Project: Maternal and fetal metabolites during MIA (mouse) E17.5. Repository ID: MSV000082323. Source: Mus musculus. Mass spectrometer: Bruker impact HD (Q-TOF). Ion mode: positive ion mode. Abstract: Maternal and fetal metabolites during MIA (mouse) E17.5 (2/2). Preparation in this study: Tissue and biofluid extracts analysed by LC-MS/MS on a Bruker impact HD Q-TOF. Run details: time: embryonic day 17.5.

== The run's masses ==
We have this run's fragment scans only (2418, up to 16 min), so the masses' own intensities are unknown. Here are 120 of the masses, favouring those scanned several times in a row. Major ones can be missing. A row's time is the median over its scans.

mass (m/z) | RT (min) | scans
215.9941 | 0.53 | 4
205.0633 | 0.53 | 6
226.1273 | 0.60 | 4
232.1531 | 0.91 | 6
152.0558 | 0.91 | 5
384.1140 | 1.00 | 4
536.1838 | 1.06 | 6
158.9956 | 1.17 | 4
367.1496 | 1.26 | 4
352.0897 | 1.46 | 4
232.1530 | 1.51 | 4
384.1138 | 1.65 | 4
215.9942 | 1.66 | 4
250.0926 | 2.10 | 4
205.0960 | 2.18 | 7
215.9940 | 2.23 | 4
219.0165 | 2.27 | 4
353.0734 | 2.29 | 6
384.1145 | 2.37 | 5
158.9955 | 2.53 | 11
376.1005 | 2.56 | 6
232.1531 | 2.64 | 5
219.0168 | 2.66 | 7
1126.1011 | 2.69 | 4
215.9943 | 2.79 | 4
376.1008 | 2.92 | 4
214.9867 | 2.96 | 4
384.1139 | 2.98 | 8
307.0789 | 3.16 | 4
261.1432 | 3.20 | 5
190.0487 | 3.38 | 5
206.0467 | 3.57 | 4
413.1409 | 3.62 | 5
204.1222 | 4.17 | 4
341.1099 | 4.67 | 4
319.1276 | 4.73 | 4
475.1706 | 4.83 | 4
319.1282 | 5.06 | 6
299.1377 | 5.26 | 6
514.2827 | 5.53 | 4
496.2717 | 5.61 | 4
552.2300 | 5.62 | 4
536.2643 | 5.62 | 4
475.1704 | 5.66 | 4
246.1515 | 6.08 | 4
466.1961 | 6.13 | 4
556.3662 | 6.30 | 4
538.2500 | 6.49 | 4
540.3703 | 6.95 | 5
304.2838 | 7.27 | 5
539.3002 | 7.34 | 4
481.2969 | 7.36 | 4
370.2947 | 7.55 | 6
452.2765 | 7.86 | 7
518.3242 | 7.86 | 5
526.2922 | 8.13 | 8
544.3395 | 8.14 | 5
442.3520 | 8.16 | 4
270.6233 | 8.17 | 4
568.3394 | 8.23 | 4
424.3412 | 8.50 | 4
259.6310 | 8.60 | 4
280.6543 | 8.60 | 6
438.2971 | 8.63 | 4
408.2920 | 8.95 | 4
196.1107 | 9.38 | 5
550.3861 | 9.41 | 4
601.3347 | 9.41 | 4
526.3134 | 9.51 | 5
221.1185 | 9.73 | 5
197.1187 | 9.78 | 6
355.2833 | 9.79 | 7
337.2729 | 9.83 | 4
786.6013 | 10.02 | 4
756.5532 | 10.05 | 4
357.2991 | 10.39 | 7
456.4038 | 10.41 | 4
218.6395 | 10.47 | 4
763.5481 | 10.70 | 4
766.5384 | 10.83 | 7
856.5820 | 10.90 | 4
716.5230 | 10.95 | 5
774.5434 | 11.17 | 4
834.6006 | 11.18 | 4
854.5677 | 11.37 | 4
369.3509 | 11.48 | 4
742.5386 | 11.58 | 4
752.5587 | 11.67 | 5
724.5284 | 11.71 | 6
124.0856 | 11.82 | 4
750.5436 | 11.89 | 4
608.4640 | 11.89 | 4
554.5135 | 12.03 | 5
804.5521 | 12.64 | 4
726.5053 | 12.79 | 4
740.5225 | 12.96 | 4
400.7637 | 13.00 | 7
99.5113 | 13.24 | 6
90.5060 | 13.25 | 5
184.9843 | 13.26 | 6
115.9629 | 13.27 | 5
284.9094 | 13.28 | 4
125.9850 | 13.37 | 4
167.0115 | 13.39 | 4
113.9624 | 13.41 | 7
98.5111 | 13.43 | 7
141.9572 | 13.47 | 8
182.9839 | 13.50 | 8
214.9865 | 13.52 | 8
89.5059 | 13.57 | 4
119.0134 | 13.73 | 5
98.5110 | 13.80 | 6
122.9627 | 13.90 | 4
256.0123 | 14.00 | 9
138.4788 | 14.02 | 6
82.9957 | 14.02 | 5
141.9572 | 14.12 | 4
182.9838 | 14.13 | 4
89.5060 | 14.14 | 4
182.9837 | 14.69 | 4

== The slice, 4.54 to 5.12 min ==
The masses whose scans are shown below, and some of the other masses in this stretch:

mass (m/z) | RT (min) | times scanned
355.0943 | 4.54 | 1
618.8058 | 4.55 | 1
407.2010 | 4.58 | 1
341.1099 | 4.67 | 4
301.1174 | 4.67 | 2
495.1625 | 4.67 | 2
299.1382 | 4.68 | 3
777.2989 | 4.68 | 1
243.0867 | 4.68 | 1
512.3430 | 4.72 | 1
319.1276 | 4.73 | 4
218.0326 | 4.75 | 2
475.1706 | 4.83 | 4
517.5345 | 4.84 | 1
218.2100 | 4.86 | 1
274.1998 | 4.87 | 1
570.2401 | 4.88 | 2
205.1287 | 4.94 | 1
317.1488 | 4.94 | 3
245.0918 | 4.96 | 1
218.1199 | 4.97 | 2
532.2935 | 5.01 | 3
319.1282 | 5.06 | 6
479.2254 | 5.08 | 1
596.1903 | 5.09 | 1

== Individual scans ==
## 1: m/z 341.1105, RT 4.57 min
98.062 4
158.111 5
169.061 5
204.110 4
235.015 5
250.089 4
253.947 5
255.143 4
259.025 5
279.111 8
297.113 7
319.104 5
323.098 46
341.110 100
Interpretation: Precursor loses H2O to 323.098. C16H18N2NaO5+; most likely C16H18N2O5 as [M+Na]+. No structure assigned. This ion alone may not settle the call. (p = 0.86)

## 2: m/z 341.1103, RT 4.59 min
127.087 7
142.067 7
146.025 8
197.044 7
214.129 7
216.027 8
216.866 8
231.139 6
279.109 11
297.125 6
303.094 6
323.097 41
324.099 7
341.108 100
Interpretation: Precursor loses H2O to 323.097. The ion is C16H18N2NaO5+. This ion alone may not settle the call.

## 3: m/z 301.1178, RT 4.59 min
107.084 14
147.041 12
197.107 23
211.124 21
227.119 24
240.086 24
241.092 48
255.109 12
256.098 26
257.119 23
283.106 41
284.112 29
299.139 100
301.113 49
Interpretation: Precursor loses H2O to 283.106. Peaks explained: 283.106 C16H15N2O3+, 197.107 C13H13N2+. Ion formula probably C16H17N2O4+.

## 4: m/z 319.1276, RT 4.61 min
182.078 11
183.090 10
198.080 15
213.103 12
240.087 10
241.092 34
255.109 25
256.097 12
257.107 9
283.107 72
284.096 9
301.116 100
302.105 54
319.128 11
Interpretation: Elutes with scan 1, and together they fit one molecule, C16H18N2O5, as [M+Na]+ there and [M+H]+ here. So this ion is probably C16H19N2O5+.

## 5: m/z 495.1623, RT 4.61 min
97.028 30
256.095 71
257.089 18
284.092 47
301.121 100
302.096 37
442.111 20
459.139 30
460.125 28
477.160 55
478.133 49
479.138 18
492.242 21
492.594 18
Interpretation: Precursor loses NH3 to 478.133, H2O + NH3 to 460.125, 2 H2O to 459.139. Small ions: 97.028 C5H5O2+. No formula scored well. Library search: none.

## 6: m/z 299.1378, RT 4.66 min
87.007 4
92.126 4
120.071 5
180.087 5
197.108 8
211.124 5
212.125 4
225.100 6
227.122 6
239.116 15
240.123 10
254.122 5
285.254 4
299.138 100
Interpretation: Precursor loses C2H4O2 to 239.116. Fragment formulas: 239.116 C15H15N2O+, 225.100 C14H13N2O+, 87.007 C3H3O3+. Ion formula probably C17H19N2O3+.

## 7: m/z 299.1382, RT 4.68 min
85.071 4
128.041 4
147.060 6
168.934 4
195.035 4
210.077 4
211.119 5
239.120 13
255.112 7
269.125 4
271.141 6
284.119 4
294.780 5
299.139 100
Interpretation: Ion formula probably C17H19N2O3+.

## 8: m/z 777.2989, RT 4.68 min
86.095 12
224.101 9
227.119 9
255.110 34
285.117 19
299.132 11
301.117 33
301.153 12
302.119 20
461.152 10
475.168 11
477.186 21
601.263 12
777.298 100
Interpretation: Precursor loses C6H8O6 to 601.263. Small ions: 86.095 C5H12N+. Commonly read as 86.095 (leucine or isoleucine immonium), though other structures fit. No formula scored well. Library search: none.

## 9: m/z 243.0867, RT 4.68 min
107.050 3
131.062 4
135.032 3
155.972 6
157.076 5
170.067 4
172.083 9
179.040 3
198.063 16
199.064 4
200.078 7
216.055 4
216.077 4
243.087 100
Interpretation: Precursor loses CH3NO to 198.063. The ion is C12H11N4O2+.

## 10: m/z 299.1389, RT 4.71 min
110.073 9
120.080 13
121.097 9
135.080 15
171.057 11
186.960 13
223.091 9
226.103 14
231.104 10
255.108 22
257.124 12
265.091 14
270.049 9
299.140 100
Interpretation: Small ions: 135.080 C9H11O+, 120.080 C8H10N+. Commonly read as 120.080 (phenylalanine immonium), though other structures fit. No formula scored well. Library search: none.

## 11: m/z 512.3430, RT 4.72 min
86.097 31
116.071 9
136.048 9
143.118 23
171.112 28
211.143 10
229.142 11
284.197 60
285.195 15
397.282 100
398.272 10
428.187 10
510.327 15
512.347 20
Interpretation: Assigned product ions: 398.272 C19H36N5O4+, 211.143 C11H19N2O2+, 171.112 C8H15N2O2+, 86.097 C5H12N+. Ion formula probably C25H46N5O6+. (p = 0.56)

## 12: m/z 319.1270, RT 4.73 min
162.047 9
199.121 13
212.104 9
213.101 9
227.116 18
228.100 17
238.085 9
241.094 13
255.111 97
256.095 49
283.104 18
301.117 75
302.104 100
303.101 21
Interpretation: Appears at about the same time as scan 1, and together they fit one molecule, C16H18N2O5, as [M+Na]+ there and [M+H]+ here. The ion is then C16H19N2O5+.
Chance of each structure for C16H18N2O5 [M+H]+: C=CC1=C(C)C(=O)NC1=CC1(O)NC(=O)C(CCC(=O)O)=C1C: 0.16; C=CC1=C(C)C(=O)NC1(O)C=C1NC(=O)C(CCC(=O)O)=C1C: 0.15; C=CC1=C(C)C(O)(C=C2NC(=O)C(CCC(=O)O)=C2C)NC1=O: 0.12; C=CC1=C(C)C(=CC2(O)NC(=O)C(CCC(=O)O)=C2C)NC1=O: 0.12; something else: 0.45

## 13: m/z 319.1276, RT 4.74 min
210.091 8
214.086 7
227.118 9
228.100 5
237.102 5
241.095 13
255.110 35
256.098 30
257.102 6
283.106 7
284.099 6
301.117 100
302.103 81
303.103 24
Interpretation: Elutes with scan 1, and the two masses fit one molecule, C16H18N2O5, as [M+Na]+ there and [M+H]+ here. So this ion is probably C16H19N2O5+.
Chance of each structure for C16H18N2O5 [M+H]+: C=CC1=C(C)C(=O)NC1(O)C=C1NC(=O)C(CCC(=O)O)=C1C: 0.18; C=CC1=C(C)C(O)(C=C2NC(=O)C(CCC(=O)O)=C2C)NC1=O: 0.07; C=CC1=C(C)C(=O)NC1=CC1(O)NC(=O)C(CCC(=O)O)=C1C: 0.06; C=CC1=C(C)C(=CC2(O)NC(=O)C(CCC(=O)O)=C2C)NC1=O: 0.04; something else: 0.65

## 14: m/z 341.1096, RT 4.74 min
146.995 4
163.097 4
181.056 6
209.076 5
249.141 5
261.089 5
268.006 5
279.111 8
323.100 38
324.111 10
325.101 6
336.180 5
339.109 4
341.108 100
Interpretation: The ion is C16H18N2NaO5+. This ion alone may not settle the call.

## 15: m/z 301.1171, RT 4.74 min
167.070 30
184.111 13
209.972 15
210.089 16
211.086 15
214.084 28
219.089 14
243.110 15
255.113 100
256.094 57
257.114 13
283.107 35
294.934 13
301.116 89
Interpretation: Precursor loses CH3NO to 256.094. Peaks explained: 283.107 C16H15N2O3+, 256.094 C15H14NO3+, 214.084 C13H12NO2+, 210.089 C14H12NO+. Ion formula probably C16H17N2O4+.

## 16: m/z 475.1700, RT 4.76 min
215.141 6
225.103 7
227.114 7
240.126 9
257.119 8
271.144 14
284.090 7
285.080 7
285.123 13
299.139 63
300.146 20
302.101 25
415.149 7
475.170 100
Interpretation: Precursor loses C2H4O2 to 415.149. No formula scored well. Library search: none.

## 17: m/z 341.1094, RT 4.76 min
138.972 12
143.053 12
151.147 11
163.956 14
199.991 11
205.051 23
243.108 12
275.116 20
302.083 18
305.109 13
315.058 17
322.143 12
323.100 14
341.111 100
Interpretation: The ion is C16H18N2NaO5+. This ion alone may not settle the call.

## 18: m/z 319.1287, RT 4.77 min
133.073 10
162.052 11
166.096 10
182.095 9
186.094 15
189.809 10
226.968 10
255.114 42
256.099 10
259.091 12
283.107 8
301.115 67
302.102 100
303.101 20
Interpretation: Elutes with scan 1, and together they fit one molecule, C16H18N2O5, as [M+Na]+ there and [M+H]+ here. So this ion is probably C16H19N2O5+.

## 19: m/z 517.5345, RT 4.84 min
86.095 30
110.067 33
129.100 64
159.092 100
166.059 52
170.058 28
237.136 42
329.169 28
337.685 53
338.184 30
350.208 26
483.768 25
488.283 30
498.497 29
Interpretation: Small ions: 86.095 C5H12N+. Commonly read as 86.095 (leucine or isoleucine immonium), though other structures fit. No formula scored well. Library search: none.

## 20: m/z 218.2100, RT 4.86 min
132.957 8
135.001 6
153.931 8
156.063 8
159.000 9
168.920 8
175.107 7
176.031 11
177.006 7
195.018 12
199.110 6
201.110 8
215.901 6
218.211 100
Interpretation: Ion formula probably C12H28NO2+. A better scan would help confirm this.

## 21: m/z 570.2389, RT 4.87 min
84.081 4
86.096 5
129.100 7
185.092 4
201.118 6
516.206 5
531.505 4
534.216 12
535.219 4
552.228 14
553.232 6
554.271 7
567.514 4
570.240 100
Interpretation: Precursor loses H2O to 552.228, 2 H2O to 534.216, 3 H2O to 516.206. Small ions: 86.096 C5H12N+, 84.081 C5H10N+. Commonly read as 86.096 (leucine or isoleucine immonium), 84.081 (lysine or pipecolate immonium), though other structures fit. No formula scored well. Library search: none.

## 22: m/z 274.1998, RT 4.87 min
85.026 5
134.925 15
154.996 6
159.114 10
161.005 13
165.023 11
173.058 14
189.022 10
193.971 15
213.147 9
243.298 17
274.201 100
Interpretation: Ion formula probably C14H28NO4+. A better scan would help confirm this.

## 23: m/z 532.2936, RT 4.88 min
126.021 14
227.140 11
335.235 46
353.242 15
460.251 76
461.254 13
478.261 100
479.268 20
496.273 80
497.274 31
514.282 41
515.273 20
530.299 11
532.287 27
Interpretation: Fragments: 514.282 C26H44NO7S+, 478.261 C26H40NO5S+, 460.251 C26H38NO4S+, 335.235 C24H31O+. C26H46NO8S+; most likely C26H45NO8S as [M+H]+. No structure assigned. (p = 0.95)

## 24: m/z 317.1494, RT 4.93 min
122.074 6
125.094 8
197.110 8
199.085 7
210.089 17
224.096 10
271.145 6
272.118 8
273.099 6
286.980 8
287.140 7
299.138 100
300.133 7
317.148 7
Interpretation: Precursor loses H2O to 299.138. Fragment formulas: 299.138 C17H19N2O3+, 210.089 C14H12NO+, 199.085 C12H11N2O+. C17H21N2O4+; most likely C17H20N2O4 as [M+H]+. No structure assigned. (p = 0.78)

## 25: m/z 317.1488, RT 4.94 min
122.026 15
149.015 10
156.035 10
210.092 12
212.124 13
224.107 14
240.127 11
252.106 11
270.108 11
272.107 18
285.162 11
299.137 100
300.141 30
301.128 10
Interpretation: Precursor loses H2O to 299.137. Ion formula probably C17H21N2O4+.

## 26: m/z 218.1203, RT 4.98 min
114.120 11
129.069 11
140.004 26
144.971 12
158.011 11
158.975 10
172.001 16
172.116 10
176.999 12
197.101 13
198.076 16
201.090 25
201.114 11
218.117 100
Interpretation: No formula scored well. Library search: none.

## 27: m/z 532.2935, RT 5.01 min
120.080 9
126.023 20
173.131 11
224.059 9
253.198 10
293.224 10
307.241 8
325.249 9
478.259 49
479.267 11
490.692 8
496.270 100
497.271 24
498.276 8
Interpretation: Fragments: 496.270 C26H42NO6S+, 478.259 C26H40NO5S+. The ion is C26H46NO8S+. (p = 0.93).
Chance of each structure for C26H45NO8S [M+H]+: CC(CC(O)C(=O)NCCS(=O)(=O)O)C1CC(O)C2C3C(O)CC4CC(O)CCC4(C)C3CCC12C: 0.07; CCC12CCC(O)CC1C(O)C(O)C1C3CCC(C(C)CCC(=O)NCCS(=O)(=O)O)C3C(O)CC12: 0.05; CC(CCC(=O)NCCS(=O)(=O)O)C1CCC2C3C(O)CC4C(O)C(O)CCC4(C)C3CC(O)C12C: 0.03; something else: 0.85

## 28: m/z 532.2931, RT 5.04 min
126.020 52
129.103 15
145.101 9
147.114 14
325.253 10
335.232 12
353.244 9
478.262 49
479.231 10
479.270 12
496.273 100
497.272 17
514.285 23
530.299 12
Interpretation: The ion is C26H46NO8S+. A better scan would help confirm this.

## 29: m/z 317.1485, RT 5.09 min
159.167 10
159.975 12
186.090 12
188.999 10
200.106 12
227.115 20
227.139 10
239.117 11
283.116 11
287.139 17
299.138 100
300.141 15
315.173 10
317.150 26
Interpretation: Precursor loses H2O to 299.138. Fragment formulas: 299.138 C17H19N2O3+, 287.139 C16H19N2O3+, 200.106 C13H14NO+, 186.090 C12H12NO+. C17H21N2O4+; most likely C17H20N2O4 as [M+H]+. No structure assigned. (p = 0.78)

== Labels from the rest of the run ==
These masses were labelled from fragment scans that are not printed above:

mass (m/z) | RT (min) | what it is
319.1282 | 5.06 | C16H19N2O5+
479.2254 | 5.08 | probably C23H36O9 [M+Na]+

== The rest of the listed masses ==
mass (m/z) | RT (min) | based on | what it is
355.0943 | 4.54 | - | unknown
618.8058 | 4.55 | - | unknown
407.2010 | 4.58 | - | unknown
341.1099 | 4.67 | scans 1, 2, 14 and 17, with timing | probably [M+Na]+ of the molecule that gives 319.1276 (C16H18N2O5)
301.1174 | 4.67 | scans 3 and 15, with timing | probably [M+H-H2O]+ of the molecule that gives 319.1276 (C16H18N2O5)
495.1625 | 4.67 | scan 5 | unknown
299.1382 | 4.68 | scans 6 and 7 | tentatively C17H19N2O3+
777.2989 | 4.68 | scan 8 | unknown
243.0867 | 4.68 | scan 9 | probably C12H11N4O2+
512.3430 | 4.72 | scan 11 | tentatively C25H46N5O6+
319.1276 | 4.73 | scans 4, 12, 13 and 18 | probably C16H18N2O5 [M+H]+
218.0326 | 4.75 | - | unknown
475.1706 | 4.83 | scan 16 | unknown
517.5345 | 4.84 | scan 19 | unknown
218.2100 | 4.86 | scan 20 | tentatively C12H28NO2+
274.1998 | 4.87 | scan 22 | tentatively C14H28NO4+
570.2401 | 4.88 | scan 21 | unknown
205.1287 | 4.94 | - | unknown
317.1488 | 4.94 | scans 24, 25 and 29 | probably C17H20N2O4 [M+H]+
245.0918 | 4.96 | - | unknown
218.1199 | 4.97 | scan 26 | unknown
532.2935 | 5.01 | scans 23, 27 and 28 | probably C26H45NO8S [M+H]+
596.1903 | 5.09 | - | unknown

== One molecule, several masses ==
- At 4.73 min, 3 masses probably come from one molecule, C16H18N2O5: 319.1276 [M+H]+, 341.1099 [M+Na]+ and 301.1174 [M+H-H2O]+.